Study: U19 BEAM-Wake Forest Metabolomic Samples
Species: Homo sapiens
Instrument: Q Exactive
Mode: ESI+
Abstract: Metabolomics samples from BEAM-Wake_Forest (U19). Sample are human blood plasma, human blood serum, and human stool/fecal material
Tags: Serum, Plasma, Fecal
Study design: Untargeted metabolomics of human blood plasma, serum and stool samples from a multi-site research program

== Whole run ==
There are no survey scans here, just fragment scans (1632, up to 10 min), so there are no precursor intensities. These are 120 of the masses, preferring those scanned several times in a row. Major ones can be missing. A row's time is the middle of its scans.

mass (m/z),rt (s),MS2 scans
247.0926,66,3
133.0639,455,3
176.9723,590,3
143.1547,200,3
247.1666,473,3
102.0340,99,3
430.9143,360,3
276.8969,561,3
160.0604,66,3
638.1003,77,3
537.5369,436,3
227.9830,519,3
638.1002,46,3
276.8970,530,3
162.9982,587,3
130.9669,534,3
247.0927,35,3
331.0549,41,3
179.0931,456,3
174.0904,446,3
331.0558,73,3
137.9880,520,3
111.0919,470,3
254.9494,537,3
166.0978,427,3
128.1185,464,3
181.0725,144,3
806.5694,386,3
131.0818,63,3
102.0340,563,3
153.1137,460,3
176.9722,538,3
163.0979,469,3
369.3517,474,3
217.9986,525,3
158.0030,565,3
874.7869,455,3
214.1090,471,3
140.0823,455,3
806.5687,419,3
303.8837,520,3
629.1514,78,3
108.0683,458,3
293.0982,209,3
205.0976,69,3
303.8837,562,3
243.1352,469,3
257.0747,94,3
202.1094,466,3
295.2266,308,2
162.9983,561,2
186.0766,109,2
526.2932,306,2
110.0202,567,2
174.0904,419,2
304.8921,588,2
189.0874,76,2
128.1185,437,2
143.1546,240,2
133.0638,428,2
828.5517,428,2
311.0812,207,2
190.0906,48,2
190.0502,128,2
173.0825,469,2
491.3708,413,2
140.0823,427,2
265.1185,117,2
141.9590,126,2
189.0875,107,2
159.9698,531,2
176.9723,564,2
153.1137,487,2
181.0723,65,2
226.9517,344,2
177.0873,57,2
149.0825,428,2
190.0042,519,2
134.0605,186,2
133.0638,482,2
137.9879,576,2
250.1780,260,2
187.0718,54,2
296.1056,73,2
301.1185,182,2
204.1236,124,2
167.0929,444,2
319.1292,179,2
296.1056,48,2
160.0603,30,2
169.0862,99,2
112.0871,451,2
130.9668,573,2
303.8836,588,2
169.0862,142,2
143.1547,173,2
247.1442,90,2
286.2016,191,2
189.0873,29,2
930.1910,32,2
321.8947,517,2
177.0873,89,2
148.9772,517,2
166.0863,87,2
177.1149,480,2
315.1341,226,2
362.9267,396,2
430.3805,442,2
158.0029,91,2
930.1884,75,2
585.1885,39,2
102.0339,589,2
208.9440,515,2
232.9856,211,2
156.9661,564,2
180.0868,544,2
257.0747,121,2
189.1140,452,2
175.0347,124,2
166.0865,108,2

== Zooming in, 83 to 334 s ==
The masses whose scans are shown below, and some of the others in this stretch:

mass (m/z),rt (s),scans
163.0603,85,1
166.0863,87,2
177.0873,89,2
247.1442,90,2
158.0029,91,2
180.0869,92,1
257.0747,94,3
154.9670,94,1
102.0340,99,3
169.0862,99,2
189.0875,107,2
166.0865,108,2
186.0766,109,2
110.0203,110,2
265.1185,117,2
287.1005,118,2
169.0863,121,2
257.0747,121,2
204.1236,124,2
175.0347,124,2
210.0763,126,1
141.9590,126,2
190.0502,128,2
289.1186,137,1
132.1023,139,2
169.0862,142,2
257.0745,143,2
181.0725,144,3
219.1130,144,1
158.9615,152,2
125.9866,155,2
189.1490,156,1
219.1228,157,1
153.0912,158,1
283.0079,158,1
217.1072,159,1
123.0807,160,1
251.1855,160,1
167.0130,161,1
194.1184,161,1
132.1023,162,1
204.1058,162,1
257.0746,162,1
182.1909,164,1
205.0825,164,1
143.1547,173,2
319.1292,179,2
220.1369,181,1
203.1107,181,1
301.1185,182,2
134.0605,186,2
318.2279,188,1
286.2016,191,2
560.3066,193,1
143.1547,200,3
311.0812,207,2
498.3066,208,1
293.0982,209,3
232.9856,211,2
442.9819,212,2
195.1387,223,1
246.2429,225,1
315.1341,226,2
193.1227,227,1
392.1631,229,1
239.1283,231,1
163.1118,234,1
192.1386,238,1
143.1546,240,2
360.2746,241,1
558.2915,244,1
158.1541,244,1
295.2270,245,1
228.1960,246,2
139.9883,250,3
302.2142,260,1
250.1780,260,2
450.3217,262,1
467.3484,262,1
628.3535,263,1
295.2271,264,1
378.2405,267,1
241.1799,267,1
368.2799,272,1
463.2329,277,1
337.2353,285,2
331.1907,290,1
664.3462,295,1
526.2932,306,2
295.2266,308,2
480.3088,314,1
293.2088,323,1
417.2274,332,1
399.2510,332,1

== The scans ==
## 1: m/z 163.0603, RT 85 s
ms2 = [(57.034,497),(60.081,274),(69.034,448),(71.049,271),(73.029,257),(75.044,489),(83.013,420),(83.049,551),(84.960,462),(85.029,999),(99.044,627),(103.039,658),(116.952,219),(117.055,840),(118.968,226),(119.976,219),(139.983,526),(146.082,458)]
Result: Composition C6H11O5+; not identified further. Estimated probability 1.00.
Fragment ions:
- 57.034 C3H5O+
- 69.034 C4H5O+
- 71.049 C4H7O+
- 73.029 C3H5O2+
- 75.044 C3H7O2+
- 83.013 C4H3O2+
- 83.049 C5H7O+
- 85.029 C4H5O2+
- 99.044 C5H7O2+
- 103.039 C4H7O3+
- 117.055 C5H9O3+

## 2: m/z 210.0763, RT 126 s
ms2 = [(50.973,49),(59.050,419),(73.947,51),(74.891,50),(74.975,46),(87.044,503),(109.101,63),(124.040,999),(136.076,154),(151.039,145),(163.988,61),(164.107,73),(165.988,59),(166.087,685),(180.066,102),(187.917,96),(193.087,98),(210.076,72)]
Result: Composition C10H12NO4+; not identified further. Estimated probability 0.98.
Fragment ions:
- 59.050 C3H7O+
- 87.044 C4H7O2+
- 124.040 C6H6NO2+
- 136.076 C8H10NO+
- 151.039 C8H7O3+
- 166.087 C9H12NO2+
- 180.066 C9H10NO3+
- 210.076 C10H12NO4+ precursor

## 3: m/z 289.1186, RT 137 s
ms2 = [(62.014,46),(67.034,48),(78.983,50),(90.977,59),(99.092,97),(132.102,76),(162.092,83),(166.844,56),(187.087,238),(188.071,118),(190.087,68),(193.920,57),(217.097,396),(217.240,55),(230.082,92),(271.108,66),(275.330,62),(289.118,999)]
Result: C15H17N2O4+; most likely C15H16N2O4 as [M+H]+. No structure assigned. Estimated probability 0.80.
Fragment ions:
- 99.092 C5H11N2+
- 162.092 C10H12NO+
- 187.087 C11H11N2O+
- 188.071 C11H10NO2+
- 190.087 C11H12NO2+
- 217.097 C12H13N2O2+
- 230.082 C13H12NO3+
- 271.108 C15H15N2O3+
- 289.118 C15H17N2O4+ precursor

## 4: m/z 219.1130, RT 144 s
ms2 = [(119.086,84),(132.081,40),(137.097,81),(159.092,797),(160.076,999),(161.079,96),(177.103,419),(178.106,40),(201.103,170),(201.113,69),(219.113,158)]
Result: Level 3: related to the [M+H]+ ion of C5:0 Serotonin, CCCCC(=O)NCCc1c[nH]c2ccc(O)cc12, with -C3H6 (-42.0470 Da). (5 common, 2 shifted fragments) Formula C12H14N2O2, [M+H]+. Treat the relationship as a lead only.
Fragment ions:
- 132.081 C9H10N+
- 159.092 C10H11N2+
- 160.076 C10H10NO+
- 177.103 C10H13N2O+
- 201.103 C12H13N2O+
- 219.113 C12H15N2O2+ precursor

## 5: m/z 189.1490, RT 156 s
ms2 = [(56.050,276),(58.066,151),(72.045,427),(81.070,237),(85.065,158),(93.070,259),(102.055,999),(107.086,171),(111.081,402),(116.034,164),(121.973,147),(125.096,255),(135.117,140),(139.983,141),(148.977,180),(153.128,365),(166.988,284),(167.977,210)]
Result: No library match. No formula scored well. Neutral losses: 2 H2O to 153.128, 3 H2O to 135.117. By mass alone: 85.065 C5H9O+.

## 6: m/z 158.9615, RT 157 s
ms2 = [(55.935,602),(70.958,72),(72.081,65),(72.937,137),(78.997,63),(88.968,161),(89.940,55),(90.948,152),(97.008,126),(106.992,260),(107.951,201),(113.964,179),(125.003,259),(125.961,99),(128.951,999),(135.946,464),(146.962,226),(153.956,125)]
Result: Likely salt cluster ion. Estimated probability 0.80.

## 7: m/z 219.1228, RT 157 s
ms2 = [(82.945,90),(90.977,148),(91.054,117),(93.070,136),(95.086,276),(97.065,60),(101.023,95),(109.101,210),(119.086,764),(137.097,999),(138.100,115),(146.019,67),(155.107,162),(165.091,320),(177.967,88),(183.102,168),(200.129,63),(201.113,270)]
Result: [M+H]+ of C10H18O5; a weak lead is 4-hydroxydecanedioic acid, O=C(O)CCCCCC(O)CCC(=O)O or something close to it. Estimated probability 0.67. Class: Hydroxy acids and derivatives.
Fragment ions:
- 91.054 C7H7+
- 93.070 C7H9+
- 95.086 C7H11+
- 97.065 C6H9O+
- 101.023 C4H5O3+
- 109.101 C8H13+
- 119.086 C9H11+
- 137.097 C9H13O+
- 155.107 C9H15O2+
- 165.091 C10H13O2+
- 183.102 C10H15O3+
- 201.113 C10H17O4+

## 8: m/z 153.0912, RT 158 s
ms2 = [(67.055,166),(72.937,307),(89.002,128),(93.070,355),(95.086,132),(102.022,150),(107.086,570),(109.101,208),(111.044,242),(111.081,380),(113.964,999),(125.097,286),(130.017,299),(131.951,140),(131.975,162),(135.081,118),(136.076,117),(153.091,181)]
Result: Composition C9H13O2+; not identified further. Estimated probability 0.99.
Fragment ions:
- 67.055 C5H7+
- 93.070 C7H9+
- 95.086 C7H11+
- 107.086 C8H11+
- 109.101 C8H13+
- 111.044 C6H7O2+
- 111.081 C7H11O+
- 125.097 C8H13O+
- 135.081 C9H11O+
- 153.091 C9H13O2+ precursor

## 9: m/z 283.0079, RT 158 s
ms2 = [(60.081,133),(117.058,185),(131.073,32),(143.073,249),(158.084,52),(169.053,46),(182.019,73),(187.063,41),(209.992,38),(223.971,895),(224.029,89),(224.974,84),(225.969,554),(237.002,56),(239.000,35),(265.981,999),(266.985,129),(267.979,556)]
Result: C11H12BrN2O2+; most likely C11H11BrN2O2 as [M+H]+. No structure assigned. Estimated probability 0.99. Class: Indoles and derivatives.
Fragment ions:
- 117.058 C8H7N+•
- 143.073 C10H9N+•
- 223.971 C9H7BrNO+
- 237.002 C10H10BrN2+
- 265.981 C11H9BrNO2+
Possible structures for C11H11BrN2O2 [M+H]+ (probability):
- 2-amino-3-(6-bromo-1H-indol-3-yl)propanoic acid, NC(Cc1c[nH]c2cc(Br)ccc12)C(=O)O, p=0.28
- 5-Bromo-tryptophan, NC(Cc1c[nH]c2ccc(Br)cc12)C(=O)O, p=0.23
- none of these, p=0.49

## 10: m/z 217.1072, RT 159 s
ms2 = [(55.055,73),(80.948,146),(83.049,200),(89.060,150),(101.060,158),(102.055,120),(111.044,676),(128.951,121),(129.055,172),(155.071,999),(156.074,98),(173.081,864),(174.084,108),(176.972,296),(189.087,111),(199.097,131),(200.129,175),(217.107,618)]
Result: C10H17O5+; most likely C10H16O5 as [M+H]+. No structure assigned. Estimated probability 0.71.
Fragment ions:
- 55.055 C4H7+
- 83.049 C5H7O+
- 89.060 C4H9O2+
- 101.060 C5H9O2+
- 111.044 C6H7O2+
- 129.055 C6H9O3+
- 155.071 C8H11O3+
- 173.081 C8H13O4+
- 199.097 C10H15O4+
- 217.107 C10H17O5+ precursor
Possible structures (probability):
- Lactone G (AA-DEG), O=C1CCCCC(=O)OCCOCCO1 as [M+H]+, p=0.45
- bis(2-hydroxyethyl) hexanedioate, O=C(CCCCC(=O)OCCO)OCCO as [M+H-H2O]+, p=0.07
- none of these, p=0.48

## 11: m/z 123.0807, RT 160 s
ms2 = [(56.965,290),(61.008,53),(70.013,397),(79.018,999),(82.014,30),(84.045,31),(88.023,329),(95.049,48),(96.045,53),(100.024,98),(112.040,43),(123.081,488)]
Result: C8H11O+; most likely C8H10O as [M+H]+. No structure assigned.

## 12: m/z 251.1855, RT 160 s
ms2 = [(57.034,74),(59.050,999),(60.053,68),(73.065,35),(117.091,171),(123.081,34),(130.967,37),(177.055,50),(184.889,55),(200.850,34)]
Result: [M+H]+ of C12H26O5; best candidate, uncertain: Tetrapropylene glycol, CC(O)COC(C)COC(C)COC(C)CO. Estimated probability 0.51. Class: Organooxygen compounds.
Fragment ions:
- 57.034 C3H5O+
- 59.050 C3H7O+
- 117.091 C6H13O2+
Possible structures for C12H26O5 [M+H]+ (probability):
- Tetrapropylene glycol, CC(O)COC(C)COC(C)COC(C)CO, p=0.51
- CC(O)COCC(C)OC(C)COCC(C)O, p=0.07
- 1-[2-[2-(2-hydroxypropoxy)propoxy]propoxy]propan-2-ol, CC(O)COCC(C)OCC(C)OCC(C)O, p=0.06
- 3-[3-[3-(3-hydroxypropoxy)propoxy]propoxy]propan-1-ol, OCCCOCCCOCCCOCCCO, p=0.04
- none of these, p=0.32

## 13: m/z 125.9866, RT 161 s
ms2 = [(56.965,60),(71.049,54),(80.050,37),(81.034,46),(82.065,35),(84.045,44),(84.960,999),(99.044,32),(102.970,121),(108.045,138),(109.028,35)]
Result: Likely calcium adduct ion: CaC3H4NO2+. Estimated probability 0.65.

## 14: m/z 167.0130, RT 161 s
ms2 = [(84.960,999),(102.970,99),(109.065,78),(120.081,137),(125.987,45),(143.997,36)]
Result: Likely calcium adduct ion: CaC5H7N2O2+. Estimated probability 0.54.

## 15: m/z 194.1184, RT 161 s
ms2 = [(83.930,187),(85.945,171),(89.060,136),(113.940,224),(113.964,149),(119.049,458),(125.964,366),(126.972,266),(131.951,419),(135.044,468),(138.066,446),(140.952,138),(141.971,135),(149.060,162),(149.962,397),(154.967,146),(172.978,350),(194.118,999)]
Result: Ion formula probably C11H16NO2+. This scan alone may not settle the call. Much of the strong signal is not assigned to this ion.

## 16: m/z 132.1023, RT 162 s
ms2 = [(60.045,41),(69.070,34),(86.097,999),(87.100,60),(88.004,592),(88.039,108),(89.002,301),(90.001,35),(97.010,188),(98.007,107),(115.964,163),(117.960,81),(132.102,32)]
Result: C6H14NO2+; most likely C6H13NO2 as [M+H]+. No structure assigned. Much of the strong signal is not assigned to this ion.

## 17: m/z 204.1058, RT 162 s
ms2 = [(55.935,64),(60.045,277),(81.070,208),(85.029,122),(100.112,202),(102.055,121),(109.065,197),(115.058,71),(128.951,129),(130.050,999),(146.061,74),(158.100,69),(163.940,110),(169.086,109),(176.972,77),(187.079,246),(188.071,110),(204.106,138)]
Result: Composition C9H18NO2S+; not identified further. This scan alone may not settle the call.

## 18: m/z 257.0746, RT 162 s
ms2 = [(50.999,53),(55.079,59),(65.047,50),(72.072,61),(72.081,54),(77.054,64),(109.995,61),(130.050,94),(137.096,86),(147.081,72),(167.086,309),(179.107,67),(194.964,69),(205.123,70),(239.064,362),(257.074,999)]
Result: Ion formula probably C14H13N2OS+. This scan alone may not settle the call.

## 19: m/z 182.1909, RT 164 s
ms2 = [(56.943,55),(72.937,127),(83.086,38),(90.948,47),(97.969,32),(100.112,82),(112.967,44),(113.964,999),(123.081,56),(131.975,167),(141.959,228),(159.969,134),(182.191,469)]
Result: Composition C12H24N+; not identified further. Much of the strong signal is not assigned to this ion.

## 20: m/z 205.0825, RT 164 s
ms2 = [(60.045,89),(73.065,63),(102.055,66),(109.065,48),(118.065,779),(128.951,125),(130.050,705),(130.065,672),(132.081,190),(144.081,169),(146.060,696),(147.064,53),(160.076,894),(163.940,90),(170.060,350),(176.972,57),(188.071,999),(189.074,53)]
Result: Ion formula probably C7H13N2O5+. This spectrum alone may not be enough to confirm it. Much of the strong signal is not assigned to this ion.

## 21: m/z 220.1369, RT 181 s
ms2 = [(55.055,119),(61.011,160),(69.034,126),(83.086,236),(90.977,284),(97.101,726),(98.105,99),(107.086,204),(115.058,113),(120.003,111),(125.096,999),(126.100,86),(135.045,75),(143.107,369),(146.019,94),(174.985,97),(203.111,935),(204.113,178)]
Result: Composition C10H22NO2S+; not identified further. Estimated probability 0.96. Class: Lactones.
Fragment ions:
- 55.055 C4H7+
- 61.011 C2H5S+
- 69.034 C4H5O+
- 83.086 C6H11+
- 97.101 C7H13+
- 107.086 C8H11+
- 115.058 C6H11S+
- 125.096 C8H13O+
- 143.107 C8H15O2+
- 203.111 C10H19O2S+

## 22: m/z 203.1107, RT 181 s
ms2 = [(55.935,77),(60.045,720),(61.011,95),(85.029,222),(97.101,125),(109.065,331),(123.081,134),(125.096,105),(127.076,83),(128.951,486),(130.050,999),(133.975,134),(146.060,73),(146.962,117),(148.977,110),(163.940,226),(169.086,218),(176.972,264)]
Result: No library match. No formula scored well. By mass alone: 127.076 C7H11O2+, 125.096 C8H13O+, 97.101 C7H13+, 85.029 C4H5O2+, 60.045 C2H6NO+.

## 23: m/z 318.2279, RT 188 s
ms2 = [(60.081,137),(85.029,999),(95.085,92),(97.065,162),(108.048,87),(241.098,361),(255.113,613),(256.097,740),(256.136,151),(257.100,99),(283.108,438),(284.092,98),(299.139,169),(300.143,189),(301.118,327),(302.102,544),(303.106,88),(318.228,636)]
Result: Fragments are those of a acylcarnitine. Mass fits CAR 9:0;O, C16H31NO5, as [M+H]+. Only the carbons, unsaturation and extra oxygens of the chain are known.
Fragment ions:
- 60.081 C3H10N+
- 85.029 C4H5O2+
- 95.085 C7H11+
- 97.065 C6H9O+
- 318.228 C16H32NO5+ precursor

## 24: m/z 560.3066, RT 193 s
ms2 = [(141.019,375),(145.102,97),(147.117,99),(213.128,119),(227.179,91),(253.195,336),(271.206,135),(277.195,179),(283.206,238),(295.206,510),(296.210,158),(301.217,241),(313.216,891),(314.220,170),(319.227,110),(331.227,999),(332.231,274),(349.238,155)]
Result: C27H46NO11+; most likely C27H42O11 as [M+NH4]+. No structure assigned. Estimated probability 0.90. Class: Steroids and steroid derivatives.
Fragment ions:
- 141.019 C6H5O4+
- 145.102 C11H13+
- 147.117 C11H15+
- 213.128 C15H17O+
- 227.179 C17H23+
- 253.195 C19H25+
- 271.206 C19H27O+
- 277.195 C21H25+
- 283.206 C20H27O+
- 295.206 C21H27O+
- 301.217 C20H29O2+
- 319.227 C20H31O3+
- 331.227 C21H31O3+
- 349.238 C21H33O4+
Possible structures for C27H42O11 [M+NH4]+ (probability):
- CC12CCC(OC3OC(C(=O)O)C(O)C(O)C3O)CC1CCC1C2C(O)CC2(C)C1CCC2(O)C(=O)CO, p=0.12
- Cortolone-3-glucuronide, CC12CC(OC3OC(C(=O)O)C(O)C(O)C3O)CCC1CCC1C2C(=O)CC2(C)C1CCC2(O)C(O)CO, p=0.09
- none of these, p=0.79

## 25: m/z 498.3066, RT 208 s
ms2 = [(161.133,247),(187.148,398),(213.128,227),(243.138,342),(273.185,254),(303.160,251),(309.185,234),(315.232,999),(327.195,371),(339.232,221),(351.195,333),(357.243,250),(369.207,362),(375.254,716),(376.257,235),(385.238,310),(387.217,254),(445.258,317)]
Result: Composition C26H44NO8+; not identified further. Estimated probability 0.93.
Fragment ions:
- 161.133 C12H17+
- 187.148 C14H19+
- 213.128 C15H17O+
- 243.138 C16H19O2+
- 273.185 C18H25O2+
- 315.232 C21H31O2+
- 339.232 C23H31O2+
- 351.195 C23H27O3+
- 357.243 C23H33O3+
- 369.207 C23H29O4+
- 375.254 C23H35O4+
- 385.238 C24H33O4+
- 387.217 C23H31O5+
- 445.258 C26H37O6+

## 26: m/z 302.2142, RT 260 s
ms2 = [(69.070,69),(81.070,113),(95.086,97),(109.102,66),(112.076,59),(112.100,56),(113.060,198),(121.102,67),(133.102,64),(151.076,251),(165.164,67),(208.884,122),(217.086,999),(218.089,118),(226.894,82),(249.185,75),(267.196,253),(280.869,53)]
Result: Ion formula probably C16H32NO2S+. This scan alone may not settle the call. Much of the strong signal is not assigned to this ion.

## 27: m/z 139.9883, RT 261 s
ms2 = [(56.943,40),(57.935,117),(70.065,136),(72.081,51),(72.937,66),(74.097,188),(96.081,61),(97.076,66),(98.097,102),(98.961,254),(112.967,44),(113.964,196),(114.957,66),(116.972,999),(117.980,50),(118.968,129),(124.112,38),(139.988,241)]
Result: Likely inorganic or metal-containing ion. Estimated probability 0.80.

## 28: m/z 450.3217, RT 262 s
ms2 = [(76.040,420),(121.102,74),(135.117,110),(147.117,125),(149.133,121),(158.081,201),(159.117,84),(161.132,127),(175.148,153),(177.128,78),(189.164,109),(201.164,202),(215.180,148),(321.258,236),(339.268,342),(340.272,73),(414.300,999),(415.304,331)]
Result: Neutral formula C26H43NO5 ([M+H]+); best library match Glycoursodeoxycholic acid, SMILES C1(C(C)CCC(=O)NCC(=O)O)CCC2C3C(O)CC4CC(O)CCC4(C)C3CCC12C. A positional isomer or stereoisomer could give the same spectrum. Belongs to Lipids and lipid-like molecules / Steroids and steroid derivatives.
Fragment ions:
- 76.040 C2H6NO2+
- 121.102 C9H13+
- 135.117 C10H15+
- 147.117 C11H15+
- 149.133 C11H17+
- 158.081 C7H12NO3+ (piece *C(C)CCC(=O)NCC(=O)O)
- 159.117 C12H15+
- 161.132 C12H17+
- 175.148 C13H19+
- 177.128 C12H17O+
- 189.164 C14H21+
- 201.164 C15H21+
- 215.180 C16H23+
- 321.258 C24H33+
- 339.268 C24H35O+
- 414.300 C26H40NO3+

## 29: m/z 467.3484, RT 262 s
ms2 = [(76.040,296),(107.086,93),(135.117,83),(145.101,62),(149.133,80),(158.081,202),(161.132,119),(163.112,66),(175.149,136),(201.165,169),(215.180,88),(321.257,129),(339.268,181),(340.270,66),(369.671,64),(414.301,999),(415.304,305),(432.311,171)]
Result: Appears at about the same time as scan 28, and together they fit one molecule, C26H43NO5, as [M+H]+ there and [M+NH4]+ here. Likely Glycoursodeoxycholic acid, CC(CCC(=O)NCC(=O)O)C1CCC2C3C(O)CC4CC(O)CCC4(C)C3CCC12C or a close isomer (C26H43NO5, [M+NH4]+). Estimated probability 0.81. Class: Steroids and steroid derivatives.
Fragment ions:
- 76.040 C2H6NO2+
- 107.086 C8H11+
- 135.117 C10H15+
- 145.101 C11H13+
- 149.133 C11H17+
- 158.081 C7H12NO3+
- 161.132 C12H17+
- 163.112 C11H15O+
- 175.149 C13H19+
- 201.165 C15H21+
- 215.180 C16H23+
- 339.268 C24H35O+
- 414.301 C26H40NO3+
- 432.311 C26H42NO4+

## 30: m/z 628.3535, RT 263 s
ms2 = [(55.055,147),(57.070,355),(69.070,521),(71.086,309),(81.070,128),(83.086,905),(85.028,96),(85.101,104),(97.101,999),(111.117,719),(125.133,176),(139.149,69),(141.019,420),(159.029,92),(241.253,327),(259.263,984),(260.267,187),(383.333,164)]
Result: C28H54NO14+; most likely C28H50O14 as [M+NH4]+. No structure assigned. Estimated probability 0.98. Class: Fatty Acyls.
Fragment ions:
- 55.055 C4H7+
- 57.070 C4H9+
- 69.070 C5H9+
- 71.086 C5H11+
- 81.070 C6H9+
- 83.086 C6H11+
- 85.028 C4H5O2+
- 85.101 C6H13+
- 97.101 C7H13+
- 111.117 C8H15+
- 125.133 C9H17+
- 139.149 C10H19+
- 141.019 C6H5O4+
- 159.029 C6H7O5+
- 241.253 C16H33O+
- 259.263 C16H35O2+
- 383.333 C27H43O+

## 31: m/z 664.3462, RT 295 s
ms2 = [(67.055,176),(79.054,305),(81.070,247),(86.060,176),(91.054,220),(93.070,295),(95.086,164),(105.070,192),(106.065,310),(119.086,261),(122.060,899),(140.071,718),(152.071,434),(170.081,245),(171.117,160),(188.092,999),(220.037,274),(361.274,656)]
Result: C31H55NO12P+; most likely C31H54NO12P as [M+H]+. No structure assigned. Estimated probability 0.93.
Fragment ions:
- 67.055 C5H7+
- 79.054 C6H7+
- 81.070 C6H9+
- 86.060 C4H8NO+
- 91.054 C7H7+
- 93.070 C7H9+
- 95.086 C7H11+
- 105.070 C8H9+
- 106.065 C7H8N+
- 119.086 C9H11+
- 122.060 C7H8NO+
- 140.071 C7H10NO2+
- 152.071 C8H10NO2+
- 170.081 C8H12NO3+
- 171.117 C13H15+
- 188.092 C8H14NO4+
- 220.037 C7H11NO5P+
- 361.274 C23H37O3+
Possible structures for C31H54NO12P [M+H]+ (probability):
- CCCCCC=CCC=CCC=CCC=CCCCC(=O)OC(CO)COP(=O)(O)OCCNCC1(O)OCC(O)C(O)C1O (in silico), p=0.14
- CCCCCC=CCC=CCC=CCC=CCCCC(=O)OCC(O)COP(=O)(O)OCCNCC1(O)OCC(O)C(O)C1O (in silico), p=0.08
- none of these, p=0.78

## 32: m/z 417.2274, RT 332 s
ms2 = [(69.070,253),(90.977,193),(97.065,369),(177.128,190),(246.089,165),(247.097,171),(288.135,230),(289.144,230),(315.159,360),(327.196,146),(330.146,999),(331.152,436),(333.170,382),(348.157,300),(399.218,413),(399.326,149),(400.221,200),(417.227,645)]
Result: C24H33O6+; most likely C24H32O6 as [M+H]+. No structure assigned. Estimated probability 0.71.
Fragment ions:
- 69.070 C5H9+
- 97.065 C6H9O+
- 177.128 C12H17O+
- 246.089 C14H14O4+•
- 247.097 C14H15O4+
- 288.135 C17H20O4+•
- 289.144 C17H21O4+
- 315.159 C19H23O4+
- 327.196 C21H27O3+
- 330.146 C19H22O5+•
- 333.170 C19H25O5+
- 348.157 C19H24O6+•
- 399.218 C24H31O5+
- 417.227 C24H33O6+ precursor

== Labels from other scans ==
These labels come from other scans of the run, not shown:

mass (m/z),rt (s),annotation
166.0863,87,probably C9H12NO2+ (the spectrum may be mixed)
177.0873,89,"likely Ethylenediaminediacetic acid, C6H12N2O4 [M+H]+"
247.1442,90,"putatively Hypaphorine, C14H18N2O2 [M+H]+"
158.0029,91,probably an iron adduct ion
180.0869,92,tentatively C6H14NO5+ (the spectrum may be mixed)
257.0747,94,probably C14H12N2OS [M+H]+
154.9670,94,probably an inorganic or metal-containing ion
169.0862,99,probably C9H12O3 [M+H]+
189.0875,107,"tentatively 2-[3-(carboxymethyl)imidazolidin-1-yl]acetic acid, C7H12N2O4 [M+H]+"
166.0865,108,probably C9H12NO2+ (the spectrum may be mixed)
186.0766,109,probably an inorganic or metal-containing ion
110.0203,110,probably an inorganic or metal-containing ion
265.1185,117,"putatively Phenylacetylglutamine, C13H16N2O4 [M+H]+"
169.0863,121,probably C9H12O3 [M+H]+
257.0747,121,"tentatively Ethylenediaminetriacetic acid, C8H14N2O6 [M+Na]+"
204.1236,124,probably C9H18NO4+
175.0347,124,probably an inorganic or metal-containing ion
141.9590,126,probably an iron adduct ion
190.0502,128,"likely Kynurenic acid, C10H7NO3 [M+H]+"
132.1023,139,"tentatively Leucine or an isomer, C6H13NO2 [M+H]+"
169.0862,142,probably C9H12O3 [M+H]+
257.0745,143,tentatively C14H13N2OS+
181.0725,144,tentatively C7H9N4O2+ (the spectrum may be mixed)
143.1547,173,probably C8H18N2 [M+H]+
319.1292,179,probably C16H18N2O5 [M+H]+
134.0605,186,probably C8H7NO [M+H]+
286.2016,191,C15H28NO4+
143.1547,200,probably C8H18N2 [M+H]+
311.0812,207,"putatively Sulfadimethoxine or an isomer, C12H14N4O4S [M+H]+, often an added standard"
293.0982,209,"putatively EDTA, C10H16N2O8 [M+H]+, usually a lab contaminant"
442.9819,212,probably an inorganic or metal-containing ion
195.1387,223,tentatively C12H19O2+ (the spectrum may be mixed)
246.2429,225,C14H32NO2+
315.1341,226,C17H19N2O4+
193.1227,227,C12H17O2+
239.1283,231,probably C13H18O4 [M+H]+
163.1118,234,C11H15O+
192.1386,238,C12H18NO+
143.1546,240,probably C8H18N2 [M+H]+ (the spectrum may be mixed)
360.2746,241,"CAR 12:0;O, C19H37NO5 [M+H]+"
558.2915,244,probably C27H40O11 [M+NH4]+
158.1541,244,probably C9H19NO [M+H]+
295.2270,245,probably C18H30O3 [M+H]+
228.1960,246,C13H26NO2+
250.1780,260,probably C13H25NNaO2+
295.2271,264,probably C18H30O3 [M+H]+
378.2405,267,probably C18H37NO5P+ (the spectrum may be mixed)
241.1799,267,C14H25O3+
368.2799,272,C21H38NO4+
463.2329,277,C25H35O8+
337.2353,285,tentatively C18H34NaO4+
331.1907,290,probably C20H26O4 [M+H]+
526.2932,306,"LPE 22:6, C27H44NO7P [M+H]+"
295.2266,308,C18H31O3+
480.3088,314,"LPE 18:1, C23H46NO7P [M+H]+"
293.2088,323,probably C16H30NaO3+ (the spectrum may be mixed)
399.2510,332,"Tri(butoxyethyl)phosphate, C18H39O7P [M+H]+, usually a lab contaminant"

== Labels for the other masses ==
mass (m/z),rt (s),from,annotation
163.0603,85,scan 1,C6H11O5+
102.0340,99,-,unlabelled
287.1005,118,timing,probably [M+Na]+ of the molecule that gives 265.1185 (putatively Phenylacetylglutamine)
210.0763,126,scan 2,C10H12NO4+
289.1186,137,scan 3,probably C15H16N2O4 [M+H]+
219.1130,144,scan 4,probably C12H14N2O2 [M+H]+
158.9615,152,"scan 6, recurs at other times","probably a salt cluster ion (perhaps background, or a peak's tail)"
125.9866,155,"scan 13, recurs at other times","probably a calcium adduct ion (perhaps background, or a peak's tail)"
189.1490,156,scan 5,unlabelled
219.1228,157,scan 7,"tentatively 4-hydroxydecanedioic acid or an isomer, C10H18O5 [M+H]+"
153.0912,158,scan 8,C9H13O2+
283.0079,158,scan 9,probably C11H11BrN2O2 [M+H]+
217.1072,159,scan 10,probably C10H16O5 [M+H]+
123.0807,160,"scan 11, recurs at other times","probably C8H10O [M+H]+ (perhaps background, or a peak's tail)"
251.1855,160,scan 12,"tentatively Tetrapropylene glycol, C12H26O5 [M+H]+, usually a lab contaminant"
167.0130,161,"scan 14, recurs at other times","probably a calcium adduct ion (perhaps background, or a peak's tail)"
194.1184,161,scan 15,tentatively C11H16NO2+ (the spectrum may be mixed)
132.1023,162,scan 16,probably C6H13NO2 [M+H]+ (the spectrum may be mixed)
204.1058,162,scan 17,probably C9H18NO2S+
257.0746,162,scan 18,tentatively C14H13N2OS+
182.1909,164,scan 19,probably C12H24N+ (the spectrum may be mixed)
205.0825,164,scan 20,tentatively C7H13N2O5+ (the spectrum may be mixed)
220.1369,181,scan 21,C10H22NO2S+
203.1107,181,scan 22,unlabelled
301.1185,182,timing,probably [M+H-H2O]+ of the molecule that gives 319.1292 (C16H18N2O5)
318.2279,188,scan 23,"CAR 9:0;O, C16H31NO5 [M+H]+"
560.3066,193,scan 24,probably C27H42O11 [M+NH4]+
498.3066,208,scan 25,C26H44NO8+
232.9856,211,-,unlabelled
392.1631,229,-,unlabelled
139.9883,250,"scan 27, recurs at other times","probably an inorganic or metal-containing ion (perhaps background, or a peak's tail)"
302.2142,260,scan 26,tentatively C16H32NO2S+ (the spectrum may be mixed)
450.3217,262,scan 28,"putatively Glycoursodeoxycholic acid, C26H43NO5 [M+H]+"
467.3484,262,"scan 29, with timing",probably [M+NH4]+ of the molecule that gives 450.3217 (putatively Glycoursodeoxycholic acid)
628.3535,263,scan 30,probably C28H50O14 [M+NH4]+
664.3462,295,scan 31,probably C31H54NO12P [M+H]+
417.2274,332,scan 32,probably C24H32O6 [M+H]+

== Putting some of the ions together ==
- At 117 s, 2 masses probably come from one molecule, putatively Phenylacetylglutamine (C13H16N2O4): 265.1185 [M+H]+ and 287.1005 [M+Na]+.
- At 179 s, 2 masses probably come from one molecule, C16H18N2O5: 319.1292 [M+H]+ and 301.1185 [M+H-H2O]+.
- At 262 s, 2 masses probably come from one molecule, putatively Glycoursodeoxycholic acid (C26H43NO5): 450.3217 [M+H]+ and 467.3484 [M+NH4]+.